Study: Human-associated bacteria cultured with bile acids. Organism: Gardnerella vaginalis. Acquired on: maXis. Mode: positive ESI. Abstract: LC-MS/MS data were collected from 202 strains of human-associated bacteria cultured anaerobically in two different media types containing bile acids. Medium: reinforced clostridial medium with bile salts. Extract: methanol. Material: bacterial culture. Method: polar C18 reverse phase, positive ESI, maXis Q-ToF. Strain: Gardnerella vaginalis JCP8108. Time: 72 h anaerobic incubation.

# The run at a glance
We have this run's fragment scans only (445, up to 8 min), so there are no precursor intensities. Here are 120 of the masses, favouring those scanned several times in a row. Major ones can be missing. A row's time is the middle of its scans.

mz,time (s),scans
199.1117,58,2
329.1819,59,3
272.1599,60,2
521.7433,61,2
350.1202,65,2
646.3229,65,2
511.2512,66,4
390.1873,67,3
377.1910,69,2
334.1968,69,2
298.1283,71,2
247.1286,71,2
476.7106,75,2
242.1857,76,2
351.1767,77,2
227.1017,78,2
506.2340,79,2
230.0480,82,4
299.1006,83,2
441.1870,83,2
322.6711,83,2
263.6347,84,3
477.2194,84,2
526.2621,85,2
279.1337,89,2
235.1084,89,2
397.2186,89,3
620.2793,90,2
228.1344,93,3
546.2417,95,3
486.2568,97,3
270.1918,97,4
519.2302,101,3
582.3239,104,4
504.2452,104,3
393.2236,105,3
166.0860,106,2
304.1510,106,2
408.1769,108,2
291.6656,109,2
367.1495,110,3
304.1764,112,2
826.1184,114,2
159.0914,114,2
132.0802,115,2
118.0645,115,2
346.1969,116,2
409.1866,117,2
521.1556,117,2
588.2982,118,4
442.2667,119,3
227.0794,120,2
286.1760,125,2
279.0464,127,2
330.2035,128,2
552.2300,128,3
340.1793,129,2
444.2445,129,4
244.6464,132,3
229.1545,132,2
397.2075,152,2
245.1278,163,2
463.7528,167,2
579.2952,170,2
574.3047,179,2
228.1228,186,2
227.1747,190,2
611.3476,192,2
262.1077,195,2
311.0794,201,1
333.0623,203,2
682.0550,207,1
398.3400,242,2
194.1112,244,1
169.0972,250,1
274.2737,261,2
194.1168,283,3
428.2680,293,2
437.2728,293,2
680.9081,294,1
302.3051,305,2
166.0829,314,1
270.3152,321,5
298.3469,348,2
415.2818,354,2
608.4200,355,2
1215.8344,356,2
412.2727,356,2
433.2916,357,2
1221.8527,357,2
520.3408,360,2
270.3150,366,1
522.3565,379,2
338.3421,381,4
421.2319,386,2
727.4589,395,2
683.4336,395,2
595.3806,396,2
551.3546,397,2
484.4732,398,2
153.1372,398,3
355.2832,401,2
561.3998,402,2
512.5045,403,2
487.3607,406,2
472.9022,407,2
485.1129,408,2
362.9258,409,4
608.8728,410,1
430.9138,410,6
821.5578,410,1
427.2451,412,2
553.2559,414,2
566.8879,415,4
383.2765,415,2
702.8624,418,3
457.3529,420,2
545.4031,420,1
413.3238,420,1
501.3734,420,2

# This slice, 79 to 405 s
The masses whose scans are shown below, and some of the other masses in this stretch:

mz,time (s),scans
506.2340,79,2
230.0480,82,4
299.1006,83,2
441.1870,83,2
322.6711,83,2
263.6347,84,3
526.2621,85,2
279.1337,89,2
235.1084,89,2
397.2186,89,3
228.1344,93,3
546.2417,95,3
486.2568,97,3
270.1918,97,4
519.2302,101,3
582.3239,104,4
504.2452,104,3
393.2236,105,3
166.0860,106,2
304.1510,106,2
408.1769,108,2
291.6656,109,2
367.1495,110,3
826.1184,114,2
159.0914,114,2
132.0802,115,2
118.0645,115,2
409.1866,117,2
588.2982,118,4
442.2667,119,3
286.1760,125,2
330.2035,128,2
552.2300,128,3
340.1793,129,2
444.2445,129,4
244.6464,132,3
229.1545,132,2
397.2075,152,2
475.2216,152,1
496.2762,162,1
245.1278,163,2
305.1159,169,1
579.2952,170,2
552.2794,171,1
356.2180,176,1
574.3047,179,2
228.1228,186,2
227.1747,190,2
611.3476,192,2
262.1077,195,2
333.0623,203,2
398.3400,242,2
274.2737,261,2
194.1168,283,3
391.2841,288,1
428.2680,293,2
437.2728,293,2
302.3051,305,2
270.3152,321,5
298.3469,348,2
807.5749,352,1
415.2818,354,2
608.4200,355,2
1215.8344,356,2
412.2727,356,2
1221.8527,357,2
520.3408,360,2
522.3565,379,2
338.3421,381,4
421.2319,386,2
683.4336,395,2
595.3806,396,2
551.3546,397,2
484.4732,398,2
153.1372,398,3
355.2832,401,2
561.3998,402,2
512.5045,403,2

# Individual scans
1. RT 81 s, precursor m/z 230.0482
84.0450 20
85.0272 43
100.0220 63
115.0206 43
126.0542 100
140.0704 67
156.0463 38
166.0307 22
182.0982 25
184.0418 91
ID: Peaks explained: 184.0418 C8H10NO2S+, 126.0542 C6H8NO2+. Composition C9H12NO4S+; not identified further.

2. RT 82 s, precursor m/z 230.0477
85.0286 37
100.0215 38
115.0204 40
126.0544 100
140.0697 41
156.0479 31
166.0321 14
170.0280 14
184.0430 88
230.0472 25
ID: Composition C9H12NO4S+; not identified further.

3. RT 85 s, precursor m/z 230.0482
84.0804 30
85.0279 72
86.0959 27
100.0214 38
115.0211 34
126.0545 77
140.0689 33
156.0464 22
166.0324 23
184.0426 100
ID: Peaks explained: 184.0426 C8H10NO2S+, 126.0545 C6H8NO2+, 100.0214 C4H6NS+, 85.0279 C4H5O2+. Composition C9H12NO4S+; not identified further. Likely class: Carboxylic acids and derivatives.

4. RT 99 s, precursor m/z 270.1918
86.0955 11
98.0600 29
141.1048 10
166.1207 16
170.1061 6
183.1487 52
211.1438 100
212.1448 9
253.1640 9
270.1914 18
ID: Peaks explained: 211.1438 C11H19N2O2+, 183.1487 C10H19N2O+, 98.0600 C5H8NO+. C12H24N5O2+; most likely C12H23N5O2 as [M+H]+. No structure assigned. Likely class: Carboxylic acids and derivatives.
Chance of each structure for C12H23N5O2 [M+H]+:
- cyclo(L-Leu-Arg), CC(C)CC1NC(=O)C(CCCNC(=N)N)NC1=O (0.44)
- CCC(C)C1NC(=O)C(CCCNC(=N)N)NC1=O (in silico) (0.07)
- none of these (0.49)

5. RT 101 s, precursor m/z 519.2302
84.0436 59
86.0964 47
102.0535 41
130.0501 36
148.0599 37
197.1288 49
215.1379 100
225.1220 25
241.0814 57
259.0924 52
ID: Assigned product ions: 259.0924 C10H15N2O6+, 241.0814 C10H13N2O5+, 215.1379 C10H19N2O3+, 84.0436 C4H6NO+. C21H35N4O11+; most likely C21H34N4O11 as [M+H]+. No structure assigned. Likely class: Polypeptides.
Chance of each structure for C21H34N4O11 [M+H]+:
- CC(C)CC(NC(=O)C(N)CCC(=O)O)C(=O)NC(CCC(=O)O)C(=O)NC(CCC(=O)O)C(=O)O (in silico) (0.15)
- none of these (0.85)

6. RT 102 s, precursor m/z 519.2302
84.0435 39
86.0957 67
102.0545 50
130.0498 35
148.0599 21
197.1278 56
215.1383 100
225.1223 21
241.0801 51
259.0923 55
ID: Peaks explained: 215.1383 C10H19N2O3+, 197.1278 C10H17N2O2+, 86.0957 C5H12N+. C21H35N4O11+; most likely C21H34N4O11 as [M+H]+. No structure assigned. Likely class: Polypeptides.
Chance of each structure for C21H34N4O11 [M+H]+:
- CC(C)CC(NC(=O)C(N)CCC(=O)O)C(=O)NC(CCC(=O)O)C(=O)NC(CCC(=O)O)C(=O)O (in silico) (0.15)
- none of these (0.85)

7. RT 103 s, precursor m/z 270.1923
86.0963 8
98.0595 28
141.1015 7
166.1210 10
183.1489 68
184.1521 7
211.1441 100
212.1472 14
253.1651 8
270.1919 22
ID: Fragment formulas: 253.1651 C12H21N4O2+, 211.1441 C11H19N2O2+, 183.1489 C10H19N2O+, 98.0595 C5H8NO+. C12H24N5O2+; most likely C12H23N5O2 as [M+H]+. No structure assigned. Likely class: Carboxylic acids and derivatives.
Chance of each structure for C12H23N5O2 [M+H]+:
- cyclo(L-Leu-Arg), CC(C)CC1NC(=O)C(CCCNC(=N)N)NC1=O (0.44)
- CCC(C)C1NC(=O)C(CCCNC(=N)N)NC1=O (in silico) (0.07)
- none of these (0.49)

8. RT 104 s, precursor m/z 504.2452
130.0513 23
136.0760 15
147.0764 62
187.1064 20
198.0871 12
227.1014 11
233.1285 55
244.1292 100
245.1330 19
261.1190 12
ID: Peaks explained: 244.1292 C10H18N3O4+, 233.1285 C13H17N2O2+, 147.0764 C5H11N2O3+, 136.0760 C8H10NO+. C24H34N5O7+; most likely C24H33N5O7 as [M+H]+. No structure assigned. Likely class: Polypeptides.
Chance of each structure for C24H33N5O7 [M+H]+:
- NC(=O)CCC(NC(=O)C1CCCN1C(=O)C(Cc1ccc(O)cc1)NC(=O)C1CCCN1)C(=O)O (in silico) (0.21)
- none of these (0.79)

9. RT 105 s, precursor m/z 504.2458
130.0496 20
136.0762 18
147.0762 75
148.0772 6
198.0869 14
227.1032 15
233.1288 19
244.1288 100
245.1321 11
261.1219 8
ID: Assigned product ions: 244.1288 C10H18N3O4+, 147.0762 C5H11N2O3+, 130.0496 C5H8NO3+. Composition C24H34N5O7+; not identified further. Likely class: Polypeptides.

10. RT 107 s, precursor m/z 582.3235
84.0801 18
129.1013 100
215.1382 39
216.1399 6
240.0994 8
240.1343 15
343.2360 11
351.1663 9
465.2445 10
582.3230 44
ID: Fragment formulas: 215.1382 C10H19N2O3+, 129.1013 C6H13N2O+. C26H44N7O8+; most likely C26H43N7O8 as [M+H]+. No structure assigned. Likely class: Polypeptides.

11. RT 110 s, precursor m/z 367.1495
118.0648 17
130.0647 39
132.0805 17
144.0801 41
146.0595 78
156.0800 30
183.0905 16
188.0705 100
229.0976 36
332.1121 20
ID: Fragments: 188.0705 C11H10NO2+, 146.0595 C9H8NO+, 144.0801 C10H10N+. C17H22N2O7, [M+H]+: 1-beta-D-Glucopyranosyl-L-tryptophan or an isomer (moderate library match). NC(Cc1cn(C2OC(CO)C(O)C(O)C2O)c2ccccc12)C(=O)O

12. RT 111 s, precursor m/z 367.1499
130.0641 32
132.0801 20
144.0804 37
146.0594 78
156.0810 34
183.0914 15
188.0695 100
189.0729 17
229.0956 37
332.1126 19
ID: Assigned product ions: 332.1126 C17H18NO6+, 188.0695 C11H10NO2+, 156.0810 C11H10N+, 146.0594 C9H8NO+, 144.0804 C10H10N+, 132.0801 C9H10N+. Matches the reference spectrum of 1-beta-D-Glucopyranosyl-L-tryptophan. Formula C17H22N2O7, ion [M+H]+, structure NC(Cc1cn(C2OC(CO)C(O)C(O)C2O)c2ccccc12)C(=O)O.

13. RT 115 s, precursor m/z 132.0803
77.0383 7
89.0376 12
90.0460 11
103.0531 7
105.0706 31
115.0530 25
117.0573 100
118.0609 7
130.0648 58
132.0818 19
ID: Peaks explained: 105.0706 C8H9+, 77.0383 C6H5+. Composition C9H10N+; not identified further.

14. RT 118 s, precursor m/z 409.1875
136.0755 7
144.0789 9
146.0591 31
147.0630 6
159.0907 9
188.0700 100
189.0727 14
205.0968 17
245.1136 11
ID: Peaks explained: 188.0700 C11H10NO2+, 146.0591 C9H8NO+. Composition C22H25N4O4+; not identified further. Likely class: Indoles and derivatives.

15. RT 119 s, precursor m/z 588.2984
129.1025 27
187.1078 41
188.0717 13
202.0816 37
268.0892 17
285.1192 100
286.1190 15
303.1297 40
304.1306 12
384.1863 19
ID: Assigned product ions: 268.0892 C6H14N5O7+, 202.0816 C7H12N3O4+, 187.1078 C8H15N2O3+, 129.1025 C6H13N2O+. C24H42N7O10+; most likely C24H41N7O10 as [M+H]+. No structure assigned. Likely class: Carboxylic acids and derivatives.

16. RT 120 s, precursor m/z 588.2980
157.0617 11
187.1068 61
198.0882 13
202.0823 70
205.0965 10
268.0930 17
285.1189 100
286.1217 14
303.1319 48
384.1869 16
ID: C24H42N7O10+; most likely C24H41N7O10 as [M+H]+. No structure assigned. Likely class: Carboxylic acids and derivatives.

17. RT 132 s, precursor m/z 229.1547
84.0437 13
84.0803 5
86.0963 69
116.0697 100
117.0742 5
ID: Fragments: 116.0697 C5H10NO2+, 86.0963 C5H12N+. C11H21N2O3+; most likely C11H20N2O3 as [M+H]+. No structure assigned. Likely class: Carboxylic acids and derivatives.
Chance of each structure for C11H20N2O3 [M+H]+:
- H-Ile-Pro-OH, CCC(C)C(N)C(=O)N1CCCC1C(=O)O (0.18)
- Leucylproline, CC(C)CC(N)C(=O)N1CCCC1C(=O)O (0.14)
- none of these (0.68)

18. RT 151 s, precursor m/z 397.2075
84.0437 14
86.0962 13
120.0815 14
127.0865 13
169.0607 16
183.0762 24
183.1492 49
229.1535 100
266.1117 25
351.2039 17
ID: Fragment formulas: 229.1535 C11H21N2O3+, 183.1492 C10H19N2O+, 183.0762 C8H11N2O3+. C18H29N4O6+; most likely C18H28N4O6 as [M+H]+. No structure assigned. Likely class: Polypeptides.
Chance of each structure for C18H28N4O6 [M+H]+:
- CCC(C)C(NC(=O)C1CCCN1C(=O)CNC(=O)C1CCC(=O)N1)C(=O)O (in silico) (0.12)
- CC(C)CC(NC(=O)C1CCCN1C(=O)CNC(=O)C1CCC(=O)N1)C(=O)O (in silico) (0.06)
- none of these (0.82)

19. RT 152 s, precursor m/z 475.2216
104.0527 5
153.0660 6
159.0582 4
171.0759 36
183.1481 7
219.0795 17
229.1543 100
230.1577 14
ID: Assigned product ions: 229.1543 C11H21N2O3+, 183.1481 C10H19N2O+, 171.0759 C7H11N2O3+, 153.0660 C7H9N2O2+. Composition C20H35N4O7S+; not identified further.

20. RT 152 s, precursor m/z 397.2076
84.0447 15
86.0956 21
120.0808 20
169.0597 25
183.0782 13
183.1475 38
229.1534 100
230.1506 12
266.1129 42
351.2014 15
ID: Fragments: 351.2014 C17H27N4O4+, 266.1129 C12H16N3O4+, 229.1534 C11H21N2O3+, 169.0597 C7H9N2O3+, 120.0808 C8H10N+, 86.0956 C5H12N+. C18H29N4O6+; most likely C18H28N4O6 as [M+H]+. No structure assigned. Likely class: Polypeptides.
Chance of each structure for C18H28N4O6 [M+H]+:
- CCC(C)C(NC(=O)C1CCCN1C(=O)CNC(=O)C1CCC(=O)N1)C(=O)O (in silico) (0.12)
- CC(C)CC(NC(=O)C1CCCN1C(=O)CNC(=O)C1CCC(=O)N1)C(=O)O (in silico) (0.06)
- none of these (0.82)

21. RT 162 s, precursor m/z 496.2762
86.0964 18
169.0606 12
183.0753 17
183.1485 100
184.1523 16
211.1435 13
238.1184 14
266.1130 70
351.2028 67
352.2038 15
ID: Fragment formulas: 266.1130 C12H16N3O4+, 183.1485 C10H19N2O+. C23H38N5O7+; most likely C23H37N5O7 as [M+H]+. No structure assigned. Likely class: Polypeptides.
Chance of each structure for C23H37N5O7 [M+H]+:
- CCC(C)C(NC(=O)C1CCCN1C(=O)CNC(=O)C1CCC(=O)N1)C(=O)NC(C(=O)O)C(C)C (in silico) (0.15)
- CC(C)CC(NC(=O)C1CCCN1C(=O)CNC(=O)C1CCC(=O)N1)C(=O)NC(C(=O)O)C(C)C (in silico) (0.04)
- none of these (0.81)

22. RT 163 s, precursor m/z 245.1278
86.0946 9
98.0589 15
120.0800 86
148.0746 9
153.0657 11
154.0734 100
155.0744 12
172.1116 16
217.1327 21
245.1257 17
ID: Assigned product ions: 217.1327 C13H17N2O+, 172.1116 C12H14N+, 153.0657 C7H9N2O2+, 120.0800 C8H10N+. Composition C14H17N2O2+; not identified further. Likely class: Carboxylic acids and derivatives.

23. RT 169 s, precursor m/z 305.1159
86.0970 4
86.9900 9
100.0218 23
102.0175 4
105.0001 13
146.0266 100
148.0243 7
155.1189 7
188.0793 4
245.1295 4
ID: Fragments: 148.0243 C4H6NO5+, 146.0266 C5H8NO2S+, 105.0001 C3H5O2S+, 100.0218 C4H6NS+, 86.9900 C3H3OS+, 86.0970 C5H12N+. C12H21N2O5S+; most likely C12H20N2O5S as [M+H]+. No structure assigned. Likely class: Carboxylic acids and derivatives.

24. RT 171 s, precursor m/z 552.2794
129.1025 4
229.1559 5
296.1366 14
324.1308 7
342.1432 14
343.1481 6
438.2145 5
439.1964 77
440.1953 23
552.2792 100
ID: C27H39N5NaO6+; most likely C27H39N5O6 as [M+Na]+. No structure assigned. Likely class: Polypeptides.
Chance of each structure for C27H39N5O6 [M+Na]+:
- CCC(C)C(NC(=O)C1CCCN1C(=O)C(Cc1ccccc1)NC(=O)C1CCCN1C(=O)CN)C(=O)O (0.48)
- CC(C)CC(NC(=O)C1CCCN1C(=O)C(Cc1ccccc1)NC(=O)C1CCCN1C(=O)CN)C(=O)O (0.11)
- none of these (0.41)

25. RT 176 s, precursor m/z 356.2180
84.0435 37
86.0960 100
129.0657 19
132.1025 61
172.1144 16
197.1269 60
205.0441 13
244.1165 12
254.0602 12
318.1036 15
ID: Composition C17H30N3O5+; not identified further.

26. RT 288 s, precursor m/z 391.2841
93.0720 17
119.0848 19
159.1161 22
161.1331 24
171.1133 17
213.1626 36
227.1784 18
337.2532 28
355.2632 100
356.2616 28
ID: Fragment formulas: 355.2632 C24H35O2+, 213.1626 C16H21+. Composition C24H39O4+; not identified further. Likely class: Steroids and steroid derivatives.

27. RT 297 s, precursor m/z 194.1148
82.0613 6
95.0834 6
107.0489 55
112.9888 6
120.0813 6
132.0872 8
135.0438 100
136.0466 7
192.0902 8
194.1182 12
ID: Fragments: 135.0438 C8H7O2+, 120.0813 C8H10N+, 107.0489 C7H7O+. Composition C11H16NO2+; not identified further.

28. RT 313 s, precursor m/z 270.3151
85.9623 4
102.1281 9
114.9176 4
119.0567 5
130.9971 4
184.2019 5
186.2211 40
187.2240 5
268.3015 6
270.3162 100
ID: Fragment formulas: 186.2211 C12H28N+, 102.1281 C6H16N+. Composition C18H40N+; not identified further. Likely class: Organonitrogen compounds.

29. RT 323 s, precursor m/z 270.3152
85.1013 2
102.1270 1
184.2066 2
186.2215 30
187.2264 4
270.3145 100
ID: Assigned product ions: 186.2215 C12H28N+, 184.2066 C12H26N+, 102.1270 C6H16N+, 85.1013 C6H13+. Composition C18H40N+; not identified further. Likely class: Organonitrogen compounds.

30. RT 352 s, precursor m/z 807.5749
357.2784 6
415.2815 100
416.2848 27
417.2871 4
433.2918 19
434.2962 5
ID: Peaks explained: 433.2918 C24H42NaO5+, 415.2815 C24H40NaO4+. Composition C48H80NaO8+; not identified further. Likely class: Steroids and steroid derivatives.

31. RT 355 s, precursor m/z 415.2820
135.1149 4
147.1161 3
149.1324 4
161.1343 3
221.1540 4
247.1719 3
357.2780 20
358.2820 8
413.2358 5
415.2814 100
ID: Fragments: 221.1540 C14H21O2+, 149.1324 C11H17+. Composition C24H40NaO4+; not identified further.

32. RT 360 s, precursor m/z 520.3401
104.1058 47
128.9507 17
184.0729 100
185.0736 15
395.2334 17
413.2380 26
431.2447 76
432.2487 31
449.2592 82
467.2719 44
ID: [M+H]+ of LPC 18:2, C26H50NO7P (rule-based lipid annotation).

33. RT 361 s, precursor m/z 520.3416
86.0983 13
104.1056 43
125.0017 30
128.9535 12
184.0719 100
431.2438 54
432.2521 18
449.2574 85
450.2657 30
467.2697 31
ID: Fragments are those of a lysophosphatidylcholine. Mass fits LPC 18:2, C26H50NO7P, as [M+H]+. Double-bond position and branching are not determined.

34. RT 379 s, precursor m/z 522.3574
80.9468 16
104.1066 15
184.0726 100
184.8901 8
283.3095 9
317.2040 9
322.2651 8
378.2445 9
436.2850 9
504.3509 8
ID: Peaks explained: 184.0726 C5H15NO4P+, 104.1066 C5H14NO+. Lipid: LPC 18:1 (C26H52NO7P, [M+H]+).

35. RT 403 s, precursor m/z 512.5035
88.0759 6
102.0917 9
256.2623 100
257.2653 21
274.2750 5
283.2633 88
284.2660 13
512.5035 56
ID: Composition C32H66NO3+; not identified further.

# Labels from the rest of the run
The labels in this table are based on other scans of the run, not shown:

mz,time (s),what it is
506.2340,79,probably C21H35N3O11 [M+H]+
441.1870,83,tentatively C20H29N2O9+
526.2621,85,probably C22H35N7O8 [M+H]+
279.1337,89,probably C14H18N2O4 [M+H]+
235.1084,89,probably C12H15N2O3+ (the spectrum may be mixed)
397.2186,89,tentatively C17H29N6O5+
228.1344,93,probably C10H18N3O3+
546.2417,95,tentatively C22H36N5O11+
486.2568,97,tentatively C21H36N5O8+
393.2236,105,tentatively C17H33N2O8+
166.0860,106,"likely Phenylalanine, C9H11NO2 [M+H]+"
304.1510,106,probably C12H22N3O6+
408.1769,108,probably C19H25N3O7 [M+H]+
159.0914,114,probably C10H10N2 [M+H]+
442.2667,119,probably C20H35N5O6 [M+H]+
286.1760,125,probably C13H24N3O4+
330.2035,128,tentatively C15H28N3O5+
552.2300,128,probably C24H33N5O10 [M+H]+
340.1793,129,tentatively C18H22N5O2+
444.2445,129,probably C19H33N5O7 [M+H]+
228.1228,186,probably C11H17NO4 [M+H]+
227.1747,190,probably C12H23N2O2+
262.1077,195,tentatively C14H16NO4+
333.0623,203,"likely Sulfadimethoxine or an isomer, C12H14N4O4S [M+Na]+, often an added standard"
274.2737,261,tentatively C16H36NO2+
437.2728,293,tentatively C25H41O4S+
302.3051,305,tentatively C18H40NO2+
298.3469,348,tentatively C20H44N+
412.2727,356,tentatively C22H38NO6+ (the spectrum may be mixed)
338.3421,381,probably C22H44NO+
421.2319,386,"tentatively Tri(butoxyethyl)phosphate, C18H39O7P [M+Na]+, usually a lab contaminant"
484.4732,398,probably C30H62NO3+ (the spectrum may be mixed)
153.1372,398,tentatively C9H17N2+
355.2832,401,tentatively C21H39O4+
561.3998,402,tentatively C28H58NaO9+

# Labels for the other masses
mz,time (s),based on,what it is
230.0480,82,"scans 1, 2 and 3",C9H12NO4S+
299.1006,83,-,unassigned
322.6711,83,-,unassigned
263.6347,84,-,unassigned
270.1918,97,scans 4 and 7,probably C12H23N5O2 [M+H]+
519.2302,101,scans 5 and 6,probably C21H34N4O11 [M+H]+
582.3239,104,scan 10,probably C26H43N7O8 [M+H]+
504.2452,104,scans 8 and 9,probably C24H33N5O7 [M+H]+
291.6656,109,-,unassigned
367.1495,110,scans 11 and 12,"putatively 1-beta-D-Glucopyranosyl-L-tryptophan, C17H22N2O7 [M+H]+"
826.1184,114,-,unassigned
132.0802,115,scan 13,C9H10N+
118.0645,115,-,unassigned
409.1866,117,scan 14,C22H25N4O4+
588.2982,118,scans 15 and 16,probably C24H41N7O10 [M+H]+
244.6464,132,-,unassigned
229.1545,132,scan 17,probably C11H20N2O3 [M+H]+
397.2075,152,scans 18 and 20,probably C18H28N4O6 [M+H]+
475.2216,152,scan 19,C20H35N4O7S+
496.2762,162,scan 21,probably C23H37N5O7 [M+H]+
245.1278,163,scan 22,C14H17N2O2+
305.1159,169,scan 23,probably C12H20N2O5S [M+H]+
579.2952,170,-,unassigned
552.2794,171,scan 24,probably C27H39N5O6 [M+Na]+
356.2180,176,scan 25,C17H30N3O5+
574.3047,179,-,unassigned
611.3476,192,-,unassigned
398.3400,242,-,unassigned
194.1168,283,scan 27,C11H16NO2+
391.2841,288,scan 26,C24H39O4+
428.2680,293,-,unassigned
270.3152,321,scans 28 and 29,C18H40N+
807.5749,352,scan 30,C48H80NaO8+
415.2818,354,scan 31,C24H40NaO4+
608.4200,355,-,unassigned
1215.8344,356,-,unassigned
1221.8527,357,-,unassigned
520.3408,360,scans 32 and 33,"LPC 18:2, C26H50NO7P [M+H]+"
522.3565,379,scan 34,"LPC 18:1, C26H52NO7P [M+H]+"
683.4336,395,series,"likely a PEG-type polymer or detergent, in a series 44.026 Da apart in neutral mass"
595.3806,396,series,"likely a PEG-type polymer or detergent, in a series 44.026 Da apart in neutral mass"
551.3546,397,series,"likely a PEG-type polymer or detergent, in a series 44.026 Da apart in neutral mass"
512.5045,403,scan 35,C32H66NO3+